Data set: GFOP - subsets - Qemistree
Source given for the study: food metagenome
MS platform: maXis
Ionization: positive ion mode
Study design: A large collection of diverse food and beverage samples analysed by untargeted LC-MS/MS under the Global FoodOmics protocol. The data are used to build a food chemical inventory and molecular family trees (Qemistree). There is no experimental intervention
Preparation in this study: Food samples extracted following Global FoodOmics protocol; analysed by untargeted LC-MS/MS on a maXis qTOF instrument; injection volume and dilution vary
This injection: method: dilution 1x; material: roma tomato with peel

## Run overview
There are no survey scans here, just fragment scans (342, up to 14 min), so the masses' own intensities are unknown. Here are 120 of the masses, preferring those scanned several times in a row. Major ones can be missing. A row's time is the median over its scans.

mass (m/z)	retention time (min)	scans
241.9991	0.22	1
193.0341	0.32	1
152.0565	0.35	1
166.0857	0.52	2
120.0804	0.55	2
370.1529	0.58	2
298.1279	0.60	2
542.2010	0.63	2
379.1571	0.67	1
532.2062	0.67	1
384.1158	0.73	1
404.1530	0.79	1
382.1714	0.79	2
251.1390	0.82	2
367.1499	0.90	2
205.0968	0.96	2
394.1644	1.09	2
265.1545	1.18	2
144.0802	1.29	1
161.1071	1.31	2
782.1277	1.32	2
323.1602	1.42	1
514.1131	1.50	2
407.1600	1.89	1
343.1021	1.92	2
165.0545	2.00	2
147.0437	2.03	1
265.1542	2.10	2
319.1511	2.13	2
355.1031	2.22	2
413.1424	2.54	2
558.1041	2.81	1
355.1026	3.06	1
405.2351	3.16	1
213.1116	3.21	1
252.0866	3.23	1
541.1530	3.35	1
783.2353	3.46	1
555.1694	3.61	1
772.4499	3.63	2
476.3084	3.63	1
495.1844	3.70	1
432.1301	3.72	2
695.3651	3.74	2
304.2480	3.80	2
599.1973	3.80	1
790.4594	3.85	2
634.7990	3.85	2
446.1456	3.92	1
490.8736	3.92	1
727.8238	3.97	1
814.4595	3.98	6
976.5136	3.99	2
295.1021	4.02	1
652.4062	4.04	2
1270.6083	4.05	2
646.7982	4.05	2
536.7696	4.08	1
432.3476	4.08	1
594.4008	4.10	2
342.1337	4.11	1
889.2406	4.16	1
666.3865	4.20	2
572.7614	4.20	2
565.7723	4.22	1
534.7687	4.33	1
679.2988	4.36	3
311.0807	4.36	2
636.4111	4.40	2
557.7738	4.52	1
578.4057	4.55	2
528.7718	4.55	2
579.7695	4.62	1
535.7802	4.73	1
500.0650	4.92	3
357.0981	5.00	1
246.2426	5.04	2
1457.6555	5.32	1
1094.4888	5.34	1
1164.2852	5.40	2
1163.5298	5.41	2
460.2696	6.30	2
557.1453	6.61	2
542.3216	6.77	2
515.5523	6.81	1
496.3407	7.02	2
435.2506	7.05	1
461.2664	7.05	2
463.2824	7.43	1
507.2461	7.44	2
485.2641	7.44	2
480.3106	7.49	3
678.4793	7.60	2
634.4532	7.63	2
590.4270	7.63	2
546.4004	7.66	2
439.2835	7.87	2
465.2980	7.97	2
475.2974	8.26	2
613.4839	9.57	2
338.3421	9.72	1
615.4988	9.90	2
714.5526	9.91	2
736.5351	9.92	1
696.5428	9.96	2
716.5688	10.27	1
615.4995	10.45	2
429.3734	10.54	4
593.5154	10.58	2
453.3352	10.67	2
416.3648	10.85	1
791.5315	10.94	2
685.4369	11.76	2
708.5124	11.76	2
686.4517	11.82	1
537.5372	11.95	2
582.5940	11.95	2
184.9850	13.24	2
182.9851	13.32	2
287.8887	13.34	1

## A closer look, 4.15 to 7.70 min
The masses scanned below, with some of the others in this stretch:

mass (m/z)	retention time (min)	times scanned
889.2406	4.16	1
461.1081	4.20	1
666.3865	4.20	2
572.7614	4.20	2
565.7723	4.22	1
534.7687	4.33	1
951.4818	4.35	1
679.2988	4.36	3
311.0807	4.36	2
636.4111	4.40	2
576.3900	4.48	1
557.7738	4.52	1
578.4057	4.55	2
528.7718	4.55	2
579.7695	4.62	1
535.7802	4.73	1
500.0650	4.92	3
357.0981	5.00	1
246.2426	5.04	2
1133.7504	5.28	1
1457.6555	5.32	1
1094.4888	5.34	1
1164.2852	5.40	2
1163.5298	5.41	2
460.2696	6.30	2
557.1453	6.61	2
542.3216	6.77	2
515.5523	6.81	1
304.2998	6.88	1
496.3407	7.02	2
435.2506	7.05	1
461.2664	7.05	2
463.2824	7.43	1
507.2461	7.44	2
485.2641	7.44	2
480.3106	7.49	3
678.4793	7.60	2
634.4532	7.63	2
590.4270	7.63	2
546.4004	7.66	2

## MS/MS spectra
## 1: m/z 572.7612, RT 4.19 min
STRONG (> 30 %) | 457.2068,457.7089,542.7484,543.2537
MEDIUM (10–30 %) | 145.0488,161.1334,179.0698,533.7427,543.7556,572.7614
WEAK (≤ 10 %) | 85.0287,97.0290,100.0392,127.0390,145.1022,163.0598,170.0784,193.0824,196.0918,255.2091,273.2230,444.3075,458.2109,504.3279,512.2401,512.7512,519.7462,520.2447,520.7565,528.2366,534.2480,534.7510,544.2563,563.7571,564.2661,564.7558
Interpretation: Precursor loses CH2O to 542.7484. Fragments with one fitting formula: 161.1334 C12H17+, 100.0392 C4H6NO2+, 85.0287 C4H5O2+.

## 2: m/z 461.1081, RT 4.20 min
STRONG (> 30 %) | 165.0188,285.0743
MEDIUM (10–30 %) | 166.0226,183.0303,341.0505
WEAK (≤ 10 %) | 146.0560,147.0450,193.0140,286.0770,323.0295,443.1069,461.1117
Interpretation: Best ion formula, uncertain: C22H21O11+. Estimated probability 0.70.
Fragment ions: 147.0450 C9H7O2+; 165.0188 C8H5O4+; 193.0140 C9H5O5+; 285.0743 C16H13O5+ loss of C6H8O6; 341.0505 C14H13O10+ loss of C8H8O; 461.1117 C22H21O11+ precursor

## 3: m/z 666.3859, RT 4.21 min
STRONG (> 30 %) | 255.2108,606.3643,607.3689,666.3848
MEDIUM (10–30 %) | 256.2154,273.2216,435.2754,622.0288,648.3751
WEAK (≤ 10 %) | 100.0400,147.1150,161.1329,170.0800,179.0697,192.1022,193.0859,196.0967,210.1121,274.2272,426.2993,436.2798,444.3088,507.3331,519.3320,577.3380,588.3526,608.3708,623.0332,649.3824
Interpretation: Best ion formula, uncertain: C35H56NO11+. Estimated probability 0.59.
Fragment ions: 100.0400 C4H6NO2+; 161.1329 C12H17+; 179.0697 C10H11O3+; 192.1022 C11H14NO2+; 196.0967 C10H14NO3+; 210.1121 C11H16NO3+; 255.2108 C19H27+; 273.2216 C19H29O+; 435.2754 C25H39O6+; 444.3088 C27H42NO4+; 507.3331 C29H47O7+ loss of C6H9NO4; 577.3380 C32H49O9+ loss of C3H7NO2; 588.3526 C33H50NO8+ loss of C2H6O3; 606.3643 C33H52NO9+ loss of C2H4O2; 648.3751 C35H54NO10+ loss of H2O; 666.3848 C35H56NO11+ precursor
Possible structures for C35H55NO11 [M+H]+ (probability): 0.11 CC(=O)OC1CC(C(=O)O)CNC12OC1CC3C4CCC5CC(OC6OC(CO)C(O)C(O)C6O)CCC5(C)C4CCC3(C)C1C2C (in silico); 0.89 something else

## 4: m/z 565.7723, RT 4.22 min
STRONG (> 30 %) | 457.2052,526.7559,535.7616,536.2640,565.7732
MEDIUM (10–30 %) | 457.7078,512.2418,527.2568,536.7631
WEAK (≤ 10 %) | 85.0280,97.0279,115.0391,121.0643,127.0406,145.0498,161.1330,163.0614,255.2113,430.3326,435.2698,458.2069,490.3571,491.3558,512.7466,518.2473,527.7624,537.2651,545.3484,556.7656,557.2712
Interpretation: Precursor loses CH2O to 535.7616. Fragments with one fitting formula: 161.1330 C12H17+.

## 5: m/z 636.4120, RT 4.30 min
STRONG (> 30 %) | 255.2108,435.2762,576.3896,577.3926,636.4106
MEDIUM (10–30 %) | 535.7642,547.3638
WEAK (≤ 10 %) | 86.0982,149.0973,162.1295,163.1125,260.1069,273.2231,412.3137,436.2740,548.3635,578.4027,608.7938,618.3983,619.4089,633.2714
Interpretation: Likely formula C35H57NO9 ([M+H]+, ion C35H58NO9+). Estimated probability 0.92. Likely class: Steroids and steroid derivatives.
Fragment ions: 163.1125 C11H15O+; 255.2108 C19H27+; 260.1069 C18H14NO+; 435.2762 C25H39O6+; 547.3638 C32H51O7+ loss of C3H7NO2; 576.3896 C33H54NO7+ loss of C2H4O2; 578.4027 C33H56NO7+ loss of C2H2O2; 618.3983 C35H56NO8+ loss of H2O; 636.4106 C35H58NO9+ precursor
Possible structures for C35H57NO9 [M+H]+ (probability): 0.19 CC(=O)OC1CC(C)CNC12OC1CC3C4CCC5CC(OC6OC(CO)C(O)C(O)C6O)CCC5(C)C4CCC3(C)C1C2C (in silico); 0.81 something else

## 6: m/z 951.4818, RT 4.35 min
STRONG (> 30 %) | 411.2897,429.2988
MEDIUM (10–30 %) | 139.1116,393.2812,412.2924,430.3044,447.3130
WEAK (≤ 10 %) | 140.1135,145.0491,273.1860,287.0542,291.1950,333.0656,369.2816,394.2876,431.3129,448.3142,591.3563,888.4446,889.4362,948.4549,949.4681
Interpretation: Likely formula C45H74O21 ([M+H]+, ion C45H75O21+). Estimated probability 0.79. Likely class: Steroids and steroid derivatives.
Fragment ions: 139.1116 C9H15O+; 145.0491 C6H9O4+; 273.1860 C18H25O2+; 291.1950 C18H27O3+; 333.0656 C9H17O13+; 411.2897 C27H39O3+; 429.2988 C27H41O4+; 431.3129 C27H43O4+; 447.3130 C27H43O5+

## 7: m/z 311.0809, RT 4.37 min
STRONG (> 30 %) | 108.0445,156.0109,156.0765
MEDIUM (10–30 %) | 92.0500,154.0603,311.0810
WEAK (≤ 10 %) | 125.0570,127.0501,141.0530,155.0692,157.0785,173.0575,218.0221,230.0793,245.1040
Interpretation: Likely Sulfadimethoxine, COc1cc(NS(=O)(=O)c2ccc(N)cc2)nc(OC)n1 (C12H14N4O4S, [M+H]+). Estimated probability 0.79. Likely class: Benzene and substituted derivatives.
Fragment ions: 92.0500 C6H6N+ (piece *c1ccc(N)cc1); 108.0445 C6H6NO+; 127.0501 C5H7N2O2+ loss of C7H8N2O2S; 154.0603 C6H8N3O2+ (piece *Nc1cc(OC)nc(OC)n1); 155.0692 C8H11O3+ loss of C4H4N4OS; 156.0109 C6H6NO2S+ (piece *S(=O)(=O)c1ccc(N)cc1); 156.0765 C6H10N3O2+ (piece *Nc1cc(OC)nc(OC)n1); 218.0221 C6H8N3O4S+ (piece *S(=O)(=O)Nc1cc(OC)nc(OC)n1); 245.1040 C12H13N4O2+ loss of H2O2S; 311.0810 C12H15N4O4S+ precursor
Possible structures for C12H14N4O4S [M+H]+ (probability): 0.79 Sulfadimethoxine, COc1cc(NS(=O)(=O)c2ccc(N)cc2)nc(OC)n1; 0.09 sulphamoprine, COc1cc(OC)nc(NS(=O)(=O)c2ccc(N)cc2)n1; 0.05 Sulfadoxine, COc1ncnc(NS(=O)(=O)c2ccc(N)cc2)c1OC; 0.07 something else

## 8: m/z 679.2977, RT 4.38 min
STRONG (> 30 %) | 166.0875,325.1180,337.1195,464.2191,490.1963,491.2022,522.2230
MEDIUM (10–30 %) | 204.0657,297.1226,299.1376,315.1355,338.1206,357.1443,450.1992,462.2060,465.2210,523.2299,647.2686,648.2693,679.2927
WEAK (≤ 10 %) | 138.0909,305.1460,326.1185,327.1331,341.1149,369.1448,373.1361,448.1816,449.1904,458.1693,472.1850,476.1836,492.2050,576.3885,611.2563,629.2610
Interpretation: Tentatively Hv-NCC-1, COC(=O)C1C(=O)c2c([nH]c(Cc3[nH]c(C=O)c(C)c3CCO)c2C)C1c1[nH]c(CC2NC(=O)C(C(O)CO)=C2C)c(C)c1CCC(=O)O (C35H42N4O10, [M+H]+). Estimated probability 0.68. Likely class: Tetrapyrroles and derivatives.
Fragment ions: 138.0909 C8H12NO+; 204.0657 C11H10NO3+; 297.1226 C17H17N2O3+; 299.1376 C17H19N2O3+; 305.1460 C11H21N4O6+; 325.1180 C18H17N2O4+; 327.1331 C18H19N2O4+; 357.1443 C19H21N2O5+; 369.1448 C20H21N2O5+; 458.1693 C26H24N3O5+; 462.2060 C19H32N3O10+; 472.1850 C27H26N3O5+; 476.1836 C26H26N3O6+; 490.1963 C27H28N3O6+ loss of C8H15NO4; 611.2563 C32H39N2O10+ loss of C3H4N2; 629.2610 C34H37N4O8+; 647.2686 C34H39N4O9+ loss of CH4O; 679.2927 C35H43N4O10+ precursor
Possible structures for C35H42N4O10 [M+H]+ (probability): 0.68 Hv-NCC-1, COC(=O)C1C(=O)c2c([nH]c(Cc3[nH]c(C=O)c(C)c3CCO)c2C)C1c1[nH]c(CC2NC(=O)C(C(O)CO)=C2C)c(C)c1CCC(=O)O; 0.32 something else

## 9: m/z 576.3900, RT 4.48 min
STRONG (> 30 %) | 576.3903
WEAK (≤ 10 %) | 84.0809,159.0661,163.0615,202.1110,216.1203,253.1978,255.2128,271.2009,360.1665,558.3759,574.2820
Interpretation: The ion is C33H54NO7+. A better scan would help confirm this.

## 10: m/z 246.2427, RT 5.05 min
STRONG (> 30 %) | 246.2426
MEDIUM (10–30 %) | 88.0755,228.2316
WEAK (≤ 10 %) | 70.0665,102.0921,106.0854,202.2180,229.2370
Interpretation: The ion is C14H32NO2+. Estimated probability 1.00. Likely class: Fatty Acyls.
Fragment ions: 228.2316 C14H30NO+ loss of H2O; 246.2426 C14H32NO2+ precursor

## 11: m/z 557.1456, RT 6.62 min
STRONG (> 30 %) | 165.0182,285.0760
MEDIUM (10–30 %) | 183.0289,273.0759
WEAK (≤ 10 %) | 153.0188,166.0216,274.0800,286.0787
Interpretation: The ion is C31H25O10+. Estimated probability 0.95.
Fragment ions: 165.0182 C8H5O4+; 183.0289 C8H7O5+; 273.0759 C15H13O5+; 285.0760 C16H13O5+

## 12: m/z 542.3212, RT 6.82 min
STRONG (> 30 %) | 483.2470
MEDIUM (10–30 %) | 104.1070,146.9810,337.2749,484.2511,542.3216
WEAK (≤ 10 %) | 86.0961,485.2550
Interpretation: Likely formula C26H50NO7P ([M+Na]+, ion C26H50NNaO7P+). Estimated probability 0.99. Likely class: Glycerophospholipids.
Fragment ions: 86.0961 C5H12N+; 104.1070 C5H14NO+; 146.9810 C2H5NaO4P+; 337.2749 C21H37O3+; 483.2470 C23H41NaO7P+ loss of C3H9N; 542.3216 C26H50NNaO7P+ precursor

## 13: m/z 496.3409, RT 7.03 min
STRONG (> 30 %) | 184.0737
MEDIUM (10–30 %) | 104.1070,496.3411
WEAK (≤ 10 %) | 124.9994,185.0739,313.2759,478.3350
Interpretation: Fragments are those of a lysophosphatidylcholine. Mass fits LPC 16:0, C24H50NO7P, as [M+H]+.
Fragment ions: 104.1070 C5H14NO+; 124.9994 C2H6O4P+; 184.0737 C5H15NO4P+; 496.3411 C24H51NO7P+ precursor

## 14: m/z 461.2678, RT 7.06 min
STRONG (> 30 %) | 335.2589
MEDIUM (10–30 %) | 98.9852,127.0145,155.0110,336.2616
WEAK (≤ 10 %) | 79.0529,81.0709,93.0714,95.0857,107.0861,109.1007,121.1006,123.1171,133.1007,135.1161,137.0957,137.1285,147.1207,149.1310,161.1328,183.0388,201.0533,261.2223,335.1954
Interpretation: Likely formula C23H41O7P ([M+H]+, ion C23H42O7P+). Estimated probability 1.00. Likely class: Glycerophospholipids.
Fragment ions: 81.0709 C6H9+; 95.0857 C7H11+; 98.9852 H4O4P+; 107.0861 C8H11+; 109.1007 C8H13+; 121.1006 C9H13+; 127.0145 C2H8O4P+; 135.1161 C10H15+; 149.1310 C11H17+; 155.0110 C3H8O5P+; 161.1328 C12H17+; 261.2223 C18H29O+; 335.2589 C21H35O3+ loss of C2H7O4P
Possible structures for C23H41O7P [M+H]+ (probability): 0.44 CCC=CCC=CCC=CCCCCCCCC(=O)OCC(O)COP(=O)(O)OCC; 0.04 CCC=CCC=CCC=CCCCCCCCC(=O)OC(CO)COP(=O)(O)OCC (in silico); 0.52 something else

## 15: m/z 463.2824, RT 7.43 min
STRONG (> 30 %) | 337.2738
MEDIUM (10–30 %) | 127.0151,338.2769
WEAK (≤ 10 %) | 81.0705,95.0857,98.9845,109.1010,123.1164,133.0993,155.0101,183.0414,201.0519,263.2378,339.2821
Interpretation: [M+H]+ of C23H43O7P; a weak lead is CCCCCC=CCC=CCCCCCCCC(=O)OCC(O)COP(=O)(O)OCC or something close to it. Estimated probability 0.53. Likely class: Glycerophospholipids.
Fragment ions: 81.0705 C6H9+; 95.0857 C7H11+; 98.9845 H4O4P+; 109.1010 C8H13+; 123.1164 C9H15+; 127.0151 C2H8O4P+; 155.0101 C3H8O5P+; 183.0414 C5H12O5P+; 201.0519 C5H14O6P+; 263.2378 C18H31O+; 337.2738 C21H37O3+ loss of C2H7O4P
Possible structures for C23H43O7P [M+H]+ (probability): 0.41 CCCCCC=CCC=CCCCCCCCC(=O)OCC(O)COP(=O)(O)OCC; 0.05 CCCCCC=CCC=CCCCCCCCC(=O)OC(CO)COP(=O)(O)OCC (in silico); 0.54 something else

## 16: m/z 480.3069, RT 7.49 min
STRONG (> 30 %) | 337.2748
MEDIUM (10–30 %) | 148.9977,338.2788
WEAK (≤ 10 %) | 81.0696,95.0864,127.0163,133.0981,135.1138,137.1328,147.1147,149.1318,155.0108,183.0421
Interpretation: Elutes with scan 15, and together they fit one molecule, C23H43O7P, as [M+H]+ there and [M+NH4]+ here. The ion is then C23H47NO7P+.
Fragment ions: 81.0696 C6H9+; 95.0864 C7H11+; 127.0163 C2H8O4P+; 137.1328 C10H17+; 149.1318 C11H17+; 155.0108 C3H8O5P+; 183.0421 C5H12O5P+; 337.2748 C21H37O3+
Possible structures for C23H43O7P [M+NH4]+ (probability): 0.45 CCCCCC=CCC=CCCCCCCCC(=O)OCC(O)COP(=O)(O)OCC; 0.06 CCCCCC=CCC=CCCCCCCCC(=O)OCC(O)COP(=O)(OC)OC (in silico); 0.49 something else

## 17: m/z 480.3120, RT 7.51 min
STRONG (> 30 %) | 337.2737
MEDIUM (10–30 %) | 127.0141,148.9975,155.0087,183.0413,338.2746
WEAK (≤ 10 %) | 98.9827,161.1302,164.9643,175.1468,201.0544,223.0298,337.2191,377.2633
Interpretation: Appears at about the same time as scan 15, and the two masses fit one molecule, C23H43O7P, as [M+H]+ there and [M+NH4]+ here. The ion is then C23H47NO7P+.
Fragment ions: 127.0141 C2H8O4P+; 175.1468 C13H19+; 183.0413 C5H12O5P+; 201.0544 C12H9O3+; 337.2737 C21H37O3+
Possible structures for C23H43O7P [M+NH4]+ (probability): 0.45 CCCCCC=CCC=CCCCCCCCC(=O)OCC(O)COP(=O)(O)OCC; 0.06 CCCCCC=CCC=CCCCCCCCC(=O)OCC(O)COP(=O)(OC)OC (in silico); 0.49 something else

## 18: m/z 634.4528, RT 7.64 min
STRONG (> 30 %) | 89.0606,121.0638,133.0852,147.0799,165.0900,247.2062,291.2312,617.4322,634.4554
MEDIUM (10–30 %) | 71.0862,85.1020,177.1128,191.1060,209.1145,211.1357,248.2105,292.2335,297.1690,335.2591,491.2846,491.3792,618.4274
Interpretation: [M+NH4]+ of C33H60O10. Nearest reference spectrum Nonoxynol-9, CCCCCCCCCc1ccc(OCCOCCOCCOCCOCCOCCOCCOCCOCCO)cc1; the fit is partial, so an isomer is as likely. (Phenol ethers).
Fragment ions: 71.0862 C5H11+; 85.1020 C6H13+; 89.0606 C4H9O2+; 121.0638 C8H9O+; 133.0852 C6H13O3+; 147.0799 C10H11O+; 165.0900 C10H13O2+; 177.1128 C8H17O4+; 191.1060 C12H15O2+; 211.1357 C15H17N+•; 247.2062 C17H27O+; 291.2312 C19H31O2+; 335.2591 C21H35O3+; 491.2846 C24H43O10+ loss of C9H21N; 634.4554 C33H64NO10+ precursor

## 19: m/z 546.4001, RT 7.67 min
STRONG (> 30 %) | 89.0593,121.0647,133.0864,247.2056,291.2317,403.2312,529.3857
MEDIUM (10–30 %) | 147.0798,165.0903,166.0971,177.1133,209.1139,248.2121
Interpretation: The ion is C29H56NO8+. Estimated probability 1.00. Likely class: Benzene and substituted derivatives.
Fragment ions: 121.0647 C8H9O+; 147.0798 C10H11O+; 165.0903 C10H13O2+; 247.2056 C17H27O+; 248.2121 C17H28O+•; 291.2317 C19H31O2+; 403.2312 C20H35O8+ loss of C9H21N

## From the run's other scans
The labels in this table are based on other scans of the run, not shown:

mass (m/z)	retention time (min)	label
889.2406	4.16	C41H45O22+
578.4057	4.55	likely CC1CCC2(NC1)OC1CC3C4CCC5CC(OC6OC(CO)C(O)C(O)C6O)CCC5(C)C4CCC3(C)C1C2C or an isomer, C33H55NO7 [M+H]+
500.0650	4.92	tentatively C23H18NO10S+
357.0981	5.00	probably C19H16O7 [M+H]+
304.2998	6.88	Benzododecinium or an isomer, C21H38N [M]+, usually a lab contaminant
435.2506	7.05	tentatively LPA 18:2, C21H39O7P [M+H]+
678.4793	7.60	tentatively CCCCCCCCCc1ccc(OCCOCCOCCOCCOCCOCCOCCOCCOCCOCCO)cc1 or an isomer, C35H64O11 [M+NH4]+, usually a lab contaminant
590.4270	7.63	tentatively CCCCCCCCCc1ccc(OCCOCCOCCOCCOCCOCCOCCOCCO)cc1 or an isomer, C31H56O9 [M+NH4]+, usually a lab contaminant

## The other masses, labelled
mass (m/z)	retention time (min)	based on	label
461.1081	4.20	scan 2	tentatively C22H21O11+
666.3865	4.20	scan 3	tentatively C35H56NO11+
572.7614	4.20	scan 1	not assigned
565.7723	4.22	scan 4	not assigned
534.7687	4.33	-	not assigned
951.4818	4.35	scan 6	probably C45H74O21 [M+H]+
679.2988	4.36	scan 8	tentatively Hv-NCC-1, C35H42N4O10 [M+H]+
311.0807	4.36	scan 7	likely Sulfadimethoxine, C12H14N4O4S [M+H]+, often an added standard
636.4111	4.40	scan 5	probably C35H57NO9 [M+H]+
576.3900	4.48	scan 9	probably C33H54NO7+
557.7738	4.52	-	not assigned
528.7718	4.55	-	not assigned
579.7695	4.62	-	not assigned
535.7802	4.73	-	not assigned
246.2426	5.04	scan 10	C14H32NO2+
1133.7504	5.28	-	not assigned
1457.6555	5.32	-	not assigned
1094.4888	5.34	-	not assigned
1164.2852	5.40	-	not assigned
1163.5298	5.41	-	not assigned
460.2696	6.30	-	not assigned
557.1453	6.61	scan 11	C31H25O10+
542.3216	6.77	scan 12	probably C26H50NO7P [M+Na]+
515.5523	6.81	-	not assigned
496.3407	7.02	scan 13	LPC 16:0, C24H50NO7P [M+H]+
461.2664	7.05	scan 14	probably C23H41O7P [M+H]+
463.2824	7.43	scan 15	tentatively CCCCCC=CCC=CCCCCCCCC(=O)OCC(O)COP(=O)(O)OCC or an isomer, C23H43O7P [M+H]+
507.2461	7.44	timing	probably [M+2Na-H]+ of the molecule that gives 463.2824 (tentatively CCCCCC=CCC=CCCCCCCCC(=O)OCC(O)COP(=O)(O)OCC or an isomer)
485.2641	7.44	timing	probably [M+Na]+ of the molecule that gives 463.2824 (tentatively CCCCCC=CCC=CCCCCCCCC(=O)OCC(O)COP(=O)(O)OCC or an isomer)
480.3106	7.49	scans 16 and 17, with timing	probably [M+NH4]+ of the molecule that gives 463.2824 (tentatively CCCCCC=CCC=CCCCCCCCC(=O)OCC(O)COP(=O)(O)OCC or an isomer)
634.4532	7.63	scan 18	tentatively Nonoxynol-9 or an isomer, C33H60O10 [M+NH4]+, usually a lab contaminant
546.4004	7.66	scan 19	C29H56NO8+, in a PEG-type series, so probably a contaminant

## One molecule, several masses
- At 7.43 min, 4 masses probably come from one molecule, tentatively CCCCCC=CCC=CCCCCCCCC(=O)OCC(O)COP(=O)(O)OCC or an isomer (C23H43O7P): 463.2824 [M+H]+, 485.2641 [M+Na]+, 480.3106 [M+NH4]+ and 507.2461 [M+2Na-H]+.